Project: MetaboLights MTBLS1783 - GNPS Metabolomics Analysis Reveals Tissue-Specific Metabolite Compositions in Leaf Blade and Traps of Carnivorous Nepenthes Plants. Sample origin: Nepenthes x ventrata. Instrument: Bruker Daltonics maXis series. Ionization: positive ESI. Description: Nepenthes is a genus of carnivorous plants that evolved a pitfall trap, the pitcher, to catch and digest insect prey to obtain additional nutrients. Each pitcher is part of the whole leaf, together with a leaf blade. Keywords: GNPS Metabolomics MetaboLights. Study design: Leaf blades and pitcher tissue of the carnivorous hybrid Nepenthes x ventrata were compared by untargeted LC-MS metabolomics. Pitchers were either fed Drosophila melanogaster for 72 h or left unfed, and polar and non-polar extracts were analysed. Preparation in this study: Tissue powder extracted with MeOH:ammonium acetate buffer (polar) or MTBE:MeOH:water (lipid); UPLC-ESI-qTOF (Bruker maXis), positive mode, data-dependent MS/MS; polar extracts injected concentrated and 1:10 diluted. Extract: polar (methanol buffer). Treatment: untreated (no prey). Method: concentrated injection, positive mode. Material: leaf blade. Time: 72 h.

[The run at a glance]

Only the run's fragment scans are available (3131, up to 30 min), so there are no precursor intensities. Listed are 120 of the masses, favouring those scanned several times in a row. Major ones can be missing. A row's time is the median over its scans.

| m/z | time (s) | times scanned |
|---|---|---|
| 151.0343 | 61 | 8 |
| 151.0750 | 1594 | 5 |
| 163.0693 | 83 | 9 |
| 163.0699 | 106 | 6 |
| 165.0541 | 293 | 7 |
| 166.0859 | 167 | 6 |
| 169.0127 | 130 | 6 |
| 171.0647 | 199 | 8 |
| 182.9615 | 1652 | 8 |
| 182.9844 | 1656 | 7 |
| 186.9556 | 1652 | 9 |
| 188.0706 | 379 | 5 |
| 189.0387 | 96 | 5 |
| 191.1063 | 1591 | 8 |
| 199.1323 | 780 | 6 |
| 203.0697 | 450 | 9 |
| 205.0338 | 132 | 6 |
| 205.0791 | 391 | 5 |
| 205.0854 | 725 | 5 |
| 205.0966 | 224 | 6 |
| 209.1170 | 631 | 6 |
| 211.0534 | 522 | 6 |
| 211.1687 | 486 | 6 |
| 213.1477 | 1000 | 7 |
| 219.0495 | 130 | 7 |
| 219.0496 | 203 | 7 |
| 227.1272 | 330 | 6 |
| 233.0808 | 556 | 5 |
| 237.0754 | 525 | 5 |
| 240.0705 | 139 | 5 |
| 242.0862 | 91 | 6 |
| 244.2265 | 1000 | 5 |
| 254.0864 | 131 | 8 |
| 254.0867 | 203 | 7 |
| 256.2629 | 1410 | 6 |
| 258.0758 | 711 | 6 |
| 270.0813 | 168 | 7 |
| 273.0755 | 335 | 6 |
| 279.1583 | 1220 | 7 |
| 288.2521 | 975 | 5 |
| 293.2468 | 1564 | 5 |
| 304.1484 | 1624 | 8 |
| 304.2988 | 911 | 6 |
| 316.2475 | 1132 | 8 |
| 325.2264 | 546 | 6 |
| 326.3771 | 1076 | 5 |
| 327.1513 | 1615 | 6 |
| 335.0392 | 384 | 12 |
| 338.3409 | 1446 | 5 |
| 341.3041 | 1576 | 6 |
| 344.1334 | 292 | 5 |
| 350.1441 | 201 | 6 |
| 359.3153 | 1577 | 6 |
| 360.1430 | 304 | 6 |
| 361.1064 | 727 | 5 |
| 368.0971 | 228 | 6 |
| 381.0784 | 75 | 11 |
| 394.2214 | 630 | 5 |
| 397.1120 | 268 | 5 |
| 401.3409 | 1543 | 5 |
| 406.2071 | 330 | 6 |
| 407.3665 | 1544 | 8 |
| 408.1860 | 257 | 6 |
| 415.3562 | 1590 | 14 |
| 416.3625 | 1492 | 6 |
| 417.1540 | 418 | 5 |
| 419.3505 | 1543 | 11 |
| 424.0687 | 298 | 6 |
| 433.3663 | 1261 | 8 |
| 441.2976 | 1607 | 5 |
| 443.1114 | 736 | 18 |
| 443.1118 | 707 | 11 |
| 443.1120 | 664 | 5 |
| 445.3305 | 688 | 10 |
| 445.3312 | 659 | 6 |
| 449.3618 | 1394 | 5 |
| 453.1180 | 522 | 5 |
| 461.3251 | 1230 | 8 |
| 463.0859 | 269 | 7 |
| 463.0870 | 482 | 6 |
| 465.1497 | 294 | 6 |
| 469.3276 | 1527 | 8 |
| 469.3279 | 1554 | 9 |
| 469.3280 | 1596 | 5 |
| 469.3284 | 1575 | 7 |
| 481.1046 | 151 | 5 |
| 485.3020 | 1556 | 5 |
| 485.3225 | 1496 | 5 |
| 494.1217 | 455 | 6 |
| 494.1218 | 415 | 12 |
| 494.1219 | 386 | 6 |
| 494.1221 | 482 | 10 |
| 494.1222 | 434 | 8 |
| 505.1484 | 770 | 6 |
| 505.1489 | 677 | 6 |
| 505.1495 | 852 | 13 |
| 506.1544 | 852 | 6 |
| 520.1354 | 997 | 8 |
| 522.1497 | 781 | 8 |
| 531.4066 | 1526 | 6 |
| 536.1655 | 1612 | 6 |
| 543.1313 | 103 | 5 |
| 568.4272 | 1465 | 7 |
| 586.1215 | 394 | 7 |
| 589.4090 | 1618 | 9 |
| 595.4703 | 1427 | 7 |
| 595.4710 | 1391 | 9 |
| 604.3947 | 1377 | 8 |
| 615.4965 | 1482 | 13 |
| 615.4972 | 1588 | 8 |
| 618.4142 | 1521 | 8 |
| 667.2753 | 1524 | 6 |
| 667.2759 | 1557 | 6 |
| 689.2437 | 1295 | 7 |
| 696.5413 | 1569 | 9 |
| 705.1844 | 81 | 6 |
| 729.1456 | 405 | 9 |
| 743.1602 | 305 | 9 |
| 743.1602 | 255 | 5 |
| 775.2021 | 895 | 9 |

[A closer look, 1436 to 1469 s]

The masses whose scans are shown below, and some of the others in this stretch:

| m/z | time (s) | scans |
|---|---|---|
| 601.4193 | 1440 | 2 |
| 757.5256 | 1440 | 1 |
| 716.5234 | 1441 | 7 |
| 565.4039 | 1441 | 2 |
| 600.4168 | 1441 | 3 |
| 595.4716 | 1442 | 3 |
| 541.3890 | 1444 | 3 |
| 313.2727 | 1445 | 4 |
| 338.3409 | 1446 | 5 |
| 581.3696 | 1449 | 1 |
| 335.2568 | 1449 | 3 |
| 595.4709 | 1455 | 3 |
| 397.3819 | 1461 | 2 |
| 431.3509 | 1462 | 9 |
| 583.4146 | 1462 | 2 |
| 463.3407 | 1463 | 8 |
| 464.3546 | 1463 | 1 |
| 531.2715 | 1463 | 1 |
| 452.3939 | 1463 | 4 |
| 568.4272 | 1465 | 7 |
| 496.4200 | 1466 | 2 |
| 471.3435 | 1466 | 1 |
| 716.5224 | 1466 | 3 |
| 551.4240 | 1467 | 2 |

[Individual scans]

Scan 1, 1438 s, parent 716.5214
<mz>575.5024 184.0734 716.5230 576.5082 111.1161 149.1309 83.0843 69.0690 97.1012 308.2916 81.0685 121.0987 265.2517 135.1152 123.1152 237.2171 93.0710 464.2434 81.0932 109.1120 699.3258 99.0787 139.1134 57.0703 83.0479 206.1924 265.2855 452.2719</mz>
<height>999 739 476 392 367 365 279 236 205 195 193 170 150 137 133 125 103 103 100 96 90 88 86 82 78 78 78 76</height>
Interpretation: The ion is C39H75NO8P+. Estimated probability 1.00. Class: Glycerophospholipids.
Peak formulas, by exact mass:
716.5230: C39H75NO8P+ (precursor)
575.5024: C37H67O4+
265.2517: C18H33O+
184.0734: C5H15NO4P+
111.1161: C8H15+
97.1012: C7H13+
83.0843: C6H11+
83.0479: C5H7O+
69.0690: C5H9+
57.0703: C4H9+

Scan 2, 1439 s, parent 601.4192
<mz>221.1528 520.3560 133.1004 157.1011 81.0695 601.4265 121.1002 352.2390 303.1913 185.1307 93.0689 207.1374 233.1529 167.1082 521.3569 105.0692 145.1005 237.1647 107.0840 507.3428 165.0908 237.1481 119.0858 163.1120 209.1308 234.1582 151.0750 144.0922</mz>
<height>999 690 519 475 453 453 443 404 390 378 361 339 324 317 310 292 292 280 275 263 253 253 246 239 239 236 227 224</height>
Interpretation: Best ion formula, uncertain: C35H57N2O6+. Estimated probability 0.59.
Peak formulas, by exact mass:
520.3560: C34H48O4+•
352.2390: C24H32O2+•
303.1913: C14H27N2O5+
237.1481: C14H21O3+
233.1529: C15H21O2+
221.1528: C14H21O2+
209.1308: C16H17+
207.1374: C13H19O2+
165.0908: C10H13O2+
163.1120: C11H15O+
157.1011: C12H13+
151.0750: C9H11O2+
145.1005: C11H13+
144.0922: C11H12+•
133.1004: C10H13+
121.1002: C9H13+
119.0858: C9H11+
105.0692: C8H9+
93.0689: C7H9+
81.0695: C6H9+

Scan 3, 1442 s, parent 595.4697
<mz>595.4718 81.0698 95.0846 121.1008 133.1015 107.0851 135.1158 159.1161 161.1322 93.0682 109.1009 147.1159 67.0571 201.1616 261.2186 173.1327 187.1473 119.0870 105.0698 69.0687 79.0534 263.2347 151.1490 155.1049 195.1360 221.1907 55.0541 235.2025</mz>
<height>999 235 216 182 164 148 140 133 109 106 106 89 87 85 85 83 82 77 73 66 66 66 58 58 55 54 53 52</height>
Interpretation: The ion is C39H63O4+. Estimated probability 0.99. Class: Glycerolipids.
Peak formulas, by exact mass:
595.4718: C39H63O4+ (precursor)
263.2347: C18H31O+
187.1473: C14H19+
173.1327: C13H17+
161.1322: C12H17+
159.1161: C12H15+
147.1159: C11H15+
135.1158: C10H15+
133.1015: C10H13+
121.1008: C9H13+
109.1009: C8H13+
107.0851: C8H11+
105.0698: C8H9+
95.0846: C7H11+
81.0698: C6H9+
79.0534: C6H7+
69.0687: C5H9+
55.0541: C4H7+

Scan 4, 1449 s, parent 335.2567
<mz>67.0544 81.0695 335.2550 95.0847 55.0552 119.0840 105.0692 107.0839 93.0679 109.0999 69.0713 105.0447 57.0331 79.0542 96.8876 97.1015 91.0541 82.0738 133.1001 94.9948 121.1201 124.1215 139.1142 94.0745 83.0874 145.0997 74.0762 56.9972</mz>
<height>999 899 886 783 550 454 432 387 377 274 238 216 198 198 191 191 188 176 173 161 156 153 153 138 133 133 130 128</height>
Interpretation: The ion is C21H35O3+. Estimated probability 1.00.
Possible structures (probability):
CCCCCC(O)C#CC=CCCC1CC1CCCCC(=O)OC as [M+H]+, p=0.06
CCCCCC(C)(O)C=CC1CCC(=O)C1CCCCCCC(=O)O as [M+H-H2O]+, p=0.04
none of these, p=0.90
Peak formulas, by exact mass:
335.2550: C21H35O3+ (precursor)
133.1001: C10H13+
109.0999: C8H13+
105.0692: C8H9+
97.1015: C7H13+
95.0847: C7H11+
91.0541: C7H7+
81.0695: C6H9+
79.0542: C6H7+
67.0544: C5H7+
57.0331: C3H5O+
56.9972: C2HO2+

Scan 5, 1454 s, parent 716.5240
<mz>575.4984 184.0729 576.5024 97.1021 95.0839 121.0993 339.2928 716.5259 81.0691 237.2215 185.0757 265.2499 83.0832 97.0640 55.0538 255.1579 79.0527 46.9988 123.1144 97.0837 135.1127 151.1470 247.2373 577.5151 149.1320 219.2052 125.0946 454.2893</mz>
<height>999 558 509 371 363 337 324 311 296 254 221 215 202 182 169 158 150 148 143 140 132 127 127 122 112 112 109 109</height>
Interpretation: Best ion formula, uncertain: C39H75NO8P+. Estimated probability 0.89. Class: Glycerophospholipids.
Peak formulas, by exact mass:
716.5259: C39H75NO8P+ (precursor)
577.5151: C37H69O4+
575.4984: C37H67O4+
454.2893: C21H45NO7P+
339.2928: C24H37N+•
255.1579: C14H23O4+
237.2215: C16H29O+
184.0729: C5H15NO4P+
151.1470: C11H19+
149.1320: C11H17+
97.0640: C6H9O+
81.0691: C6H9+
55.0538: C4H7+

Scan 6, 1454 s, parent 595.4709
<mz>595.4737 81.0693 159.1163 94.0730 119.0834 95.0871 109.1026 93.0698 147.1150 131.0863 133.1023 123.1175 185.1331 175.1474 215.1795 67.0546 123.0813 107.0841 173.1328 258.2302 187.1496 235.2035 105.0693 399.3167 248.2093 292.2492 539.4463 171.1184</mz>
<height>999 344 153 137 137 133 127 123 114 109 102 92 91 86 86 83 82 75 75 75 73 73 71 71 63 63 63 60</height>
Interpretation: Best ion formula, uncertain: C39H63O4+.

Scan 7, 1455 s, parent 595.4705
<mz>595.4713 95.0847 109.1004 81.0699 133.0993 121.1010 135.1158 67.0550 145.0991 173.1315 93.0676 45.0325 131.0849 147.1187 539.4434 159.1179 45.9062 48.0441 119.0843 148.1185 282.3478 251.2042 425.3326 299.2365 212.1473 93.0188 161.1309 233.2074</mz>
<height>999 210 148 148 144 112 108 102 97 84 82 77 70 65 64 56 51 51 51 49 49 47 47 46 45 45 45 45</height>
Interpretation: The ion is C39H63O4+.

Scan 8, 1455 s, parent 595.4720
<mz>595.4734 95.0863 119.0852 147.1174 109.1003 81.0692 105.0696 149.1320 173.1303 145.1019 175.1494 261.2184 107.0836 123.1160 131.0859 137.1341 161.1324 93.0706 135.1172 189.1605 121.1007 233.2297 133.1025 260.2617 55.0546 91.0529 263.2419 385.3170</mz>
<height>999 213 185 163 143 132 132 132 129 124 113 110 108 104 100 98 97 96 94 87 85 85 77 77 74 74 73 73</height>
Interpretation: Best ion formula, uncertain: C39H63O4+.

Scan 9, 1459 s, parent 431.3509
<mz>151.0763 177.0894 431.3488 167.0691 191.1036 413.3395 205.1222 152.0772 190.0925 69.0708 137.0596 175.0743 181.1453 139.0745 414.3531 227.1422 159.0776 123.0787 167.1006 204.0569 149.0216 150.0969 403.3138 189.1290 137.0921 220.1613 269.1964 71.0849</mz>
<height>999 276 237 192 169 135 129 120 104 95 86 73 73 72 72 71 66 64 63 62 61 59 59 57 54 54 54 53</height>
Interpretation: Best ion formula, uncertain: C28H47O3+.

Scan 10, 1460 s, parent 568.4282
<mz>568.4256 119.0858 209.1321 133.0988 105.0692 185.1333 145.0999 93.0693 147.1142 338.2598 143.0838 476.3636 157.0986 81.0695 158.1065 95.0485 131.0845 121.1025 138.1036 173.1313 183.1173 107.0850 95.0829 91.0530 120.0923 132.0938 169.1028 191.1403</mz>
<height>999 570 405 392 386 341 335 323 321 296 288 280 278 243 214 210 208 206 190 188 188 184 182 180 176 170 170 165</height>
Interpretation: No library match. No confident formula. Fragments with one fitting formula: 173.1313 C13H17+, 145.0999 C11H13+, 131.0845 C10H11+, 119.0858 C9H11+, 107.0850 C8H11+, 105.0692 C8H9+, 93.0693 C7H9+, 91.0530 C7H7+, 81.0695 C6H9+.

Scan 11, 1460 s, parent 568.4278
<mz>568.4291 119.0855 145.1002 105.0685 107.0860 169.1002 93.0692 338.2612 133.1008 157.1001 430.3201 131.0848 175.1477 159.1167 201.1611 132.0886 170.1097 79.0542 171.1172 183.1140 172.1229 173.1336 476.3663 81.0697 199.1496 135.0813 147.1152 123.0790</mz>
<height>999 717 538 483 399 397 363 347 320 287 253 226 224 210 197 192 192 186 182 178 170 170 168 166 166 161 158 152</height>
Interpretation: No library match. No confident formula. Fragments with one fitting formula: 171.1172 C13H15+, 169.1002 C13H13+, 159.1167 C12H15+, 157.1001 C12H13+, 145.1002 C11H13+, 133.1008 C10H13+, 131.0848 C10H11+, 119.0855 C9H11+, 107.0860 C8H11+, 93.0692 C7H9+, 81.0697 C6H9+, 79.0542 C6H7+.

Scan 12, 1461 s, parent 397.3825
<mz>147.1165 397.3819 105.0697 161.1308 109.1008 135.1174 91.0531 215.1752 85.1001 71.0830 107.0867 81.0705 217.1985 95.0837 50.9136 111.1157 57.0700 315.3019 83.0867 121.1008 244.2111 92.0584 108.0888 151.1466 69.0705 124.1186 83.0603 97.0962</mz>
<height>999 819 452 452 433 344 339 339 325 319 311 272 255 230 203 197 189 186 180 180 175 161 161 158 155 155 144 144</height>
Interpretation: The ion is C29H49+.

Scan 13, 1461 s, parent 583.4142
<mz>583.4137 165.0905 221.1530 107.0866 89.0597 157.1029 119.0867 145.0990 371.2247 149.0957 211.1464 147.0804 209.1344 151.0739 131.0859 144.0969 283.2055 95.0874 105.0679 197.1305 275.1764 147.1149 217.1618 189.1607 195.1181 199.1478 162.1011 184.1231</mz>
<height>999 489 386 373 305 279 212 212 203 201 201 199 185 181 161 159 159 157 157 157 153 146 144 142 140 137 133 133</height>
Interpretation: Best ion formula, uncertain: C40H55O3+. This scan alone may not settle the call.

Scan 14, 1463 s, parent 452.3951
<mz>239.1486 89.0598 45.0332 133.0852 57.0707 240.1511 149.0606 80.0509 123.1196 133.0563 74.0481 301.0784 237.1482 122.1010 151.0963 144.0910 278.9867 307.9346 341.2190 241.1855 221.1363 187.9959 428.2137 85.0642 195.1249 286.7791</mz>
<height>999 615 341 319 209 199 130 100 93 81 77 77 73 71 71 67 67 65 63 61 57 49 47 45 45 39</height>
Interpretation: Best ion formula, uncertain: C24H54NO6+. This scan alone may not settle the call. Estimated probability 0.73.
Possible structures for C24H50O6 [M+NH4]+ (probability):
CCCCCCCCCCCCCCOCCOCCOCCOCCOCCO, p=0.24
none of these, p=0.76
Peak formulas, by exact mass:
239.1486: C10H23O6+
151.0963: C6H15O4+
85.0642: C5H9O+
57.0707: C4H9+
45.0332: C2H5O+

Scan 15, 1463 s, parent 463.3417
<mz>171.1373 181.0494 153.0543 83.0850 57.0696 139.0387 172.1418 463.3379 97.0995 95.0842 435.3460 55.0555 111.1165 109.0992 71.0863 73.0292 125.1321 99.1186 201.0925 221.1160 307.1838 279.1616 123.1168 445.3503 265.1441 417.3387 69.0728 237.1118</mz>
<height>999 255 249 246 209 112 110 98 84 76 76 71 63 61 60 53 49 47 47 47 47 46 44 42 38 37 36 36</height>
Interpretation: The ion is C28H47O5+. This scan alone may not settle the call. Estimated probability 0.96.
Peak formulas, by exact mass:
463.3379: C28H47O5+ (precursor)
435.3460: C27H47O4+ (CO lost)
221.1160: C13H17O3+
181.0494: C9H9O4+
171.1373: C10H19O2+
153.0543: C8H9O3+
139.0387: C7H7O3+
125.1321: C9H17+
123.1168: C9H15+
111.1165: C8H15+
83.0850: C6H11+
57.0696: C4H9+

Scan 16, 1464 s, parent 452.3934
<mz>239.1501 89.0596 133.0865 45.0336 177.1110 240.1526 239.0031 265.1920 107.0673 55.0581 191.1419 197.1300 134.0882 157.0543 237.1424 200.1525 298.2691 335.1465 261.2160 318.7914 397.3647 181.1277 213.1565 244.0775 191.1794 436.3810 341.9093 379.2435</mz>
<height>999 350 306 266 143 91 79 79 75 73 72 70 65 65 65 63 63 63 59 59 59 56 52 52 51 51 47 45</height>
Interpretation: Best ion formula, uncertain: C24H54NO6+. This scan alone may not settle the call.

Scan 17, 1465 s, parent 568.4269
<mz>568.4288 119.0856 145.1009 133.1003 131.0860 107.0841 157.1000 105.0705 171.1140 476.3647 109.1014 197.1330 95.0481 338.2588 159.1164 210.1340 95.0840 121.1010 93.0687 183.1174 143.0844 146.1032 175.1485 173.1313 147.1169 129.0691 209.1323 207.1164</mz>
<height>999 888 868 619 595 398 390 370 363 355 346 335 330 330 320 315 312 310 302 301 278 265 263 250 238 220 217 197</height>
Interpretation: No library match. No confident formula. Fragments with one fitting formula: 173.1313 C13H17+, 159.1164 C12H15+, 157.1000 C12H13+, 147.1169 C11H15+, 145.1009 C11H13+, 143.0844 C11H11+, 133.1003 C10H13+, 131.0860 C10H11+, 129.0691 C10H9+, 121.1010 C9H13+, 119.0856 C9H11+, 109.1014 C8H13+, 93.0687 C7H9+.

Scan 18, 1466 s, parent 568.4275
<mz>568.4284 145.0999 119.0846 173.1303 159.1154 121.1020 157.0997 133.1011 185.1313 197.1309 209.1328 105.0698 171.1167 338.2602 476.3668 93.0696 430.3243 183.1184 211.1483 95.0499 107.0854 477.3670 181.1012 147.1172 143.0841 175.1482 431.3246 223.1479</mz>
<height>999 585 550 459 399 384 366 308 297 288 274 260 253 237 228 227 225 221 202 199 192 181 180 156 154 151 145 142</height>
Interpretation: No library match. No confident formula. Fragments with one fitting formula: 171.1167 C13H15+, 159.1154 C12H15+, 147.1172 C11H15+, 145.0999 C11H13+, 143.0841 C11H11+, 133.1011 C10H13+, 119.0846 C9H11+, 107.0854 C8H11+, 105.0698 C8H9+, 93.0696 C7H9+.

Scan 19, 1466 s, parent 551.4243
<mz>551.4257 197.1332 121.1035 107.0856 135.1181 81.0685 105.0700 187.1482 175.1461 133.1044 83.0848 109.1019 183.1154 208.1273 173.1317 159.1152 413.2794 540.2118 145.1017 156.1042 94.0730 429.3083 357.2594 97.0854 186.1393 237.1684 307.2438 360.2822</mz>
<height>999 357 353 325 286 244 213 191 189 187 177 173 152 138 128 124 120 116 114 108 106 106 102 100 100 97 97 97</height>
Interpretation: Best ion formula, uncertain: C40H55O+.

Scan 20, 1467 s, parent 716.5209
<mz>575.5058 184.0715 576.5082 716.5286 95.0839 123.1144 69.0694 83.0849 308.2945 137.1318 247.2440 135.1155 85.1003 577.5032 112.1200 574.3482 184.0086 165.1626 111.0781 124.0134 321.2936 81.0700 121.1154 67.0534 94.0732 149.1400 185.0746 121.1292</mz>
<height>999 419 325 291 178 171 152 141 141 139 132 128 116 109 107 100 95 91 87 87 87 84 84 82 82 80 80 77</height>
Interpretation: The ion is C39H75NO8P+.

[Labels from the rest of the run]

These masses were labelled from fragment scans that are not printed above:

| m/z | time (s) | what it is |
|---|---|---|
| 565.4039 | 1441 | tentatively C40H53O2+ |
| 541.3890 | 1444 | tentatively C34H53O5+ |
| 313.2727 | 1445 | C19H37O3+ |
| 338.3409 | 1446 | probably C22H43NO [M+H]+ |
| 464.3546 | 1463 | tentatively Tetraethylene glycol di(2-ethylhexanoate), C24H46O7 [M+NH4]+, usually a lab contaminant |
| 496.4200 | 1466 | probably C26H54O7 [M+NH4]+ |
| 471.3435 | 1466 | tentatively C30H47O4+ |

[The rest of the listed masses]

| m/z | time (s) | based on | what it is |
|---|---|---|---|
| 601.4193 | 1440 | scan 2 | tentatively C35H57N2O6+ |
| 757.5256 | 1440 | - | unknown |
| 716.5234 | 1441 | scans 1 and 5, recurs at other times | C39H75NO8P+ (perhaps background, or a peak's tail) |
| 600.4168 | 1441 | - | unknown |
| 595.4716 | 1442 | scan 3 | C39H63O4+ |
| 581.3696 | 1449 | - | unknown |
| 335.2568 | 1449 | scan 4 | C21H35O3+ |
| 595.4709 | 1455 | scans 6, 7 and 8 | tentatively C39H63O4+ |
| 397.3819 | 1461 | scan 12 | probably C29H49+ |
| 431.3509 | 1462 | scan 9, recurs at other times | tentatively C28H47O3+ (perhaps background, or a peak's tail) |
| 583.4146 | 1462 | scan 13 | tentatively C40H55O3+ |
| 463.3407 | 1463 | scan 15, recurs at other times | probably C28H47O5+ (perhaps background, or a peak's tail) |
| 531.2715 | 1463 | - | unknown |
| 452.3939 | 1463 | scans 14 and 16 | tentatively C24H54NO6+ |
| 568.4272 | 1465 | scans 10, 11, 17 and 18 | unknown |
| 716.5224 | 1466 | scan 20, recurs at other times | probably C39H75NO8P+ (perhaps background, or a peak's tail) |
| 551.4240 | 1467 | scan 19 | tentatively C40H55O+ |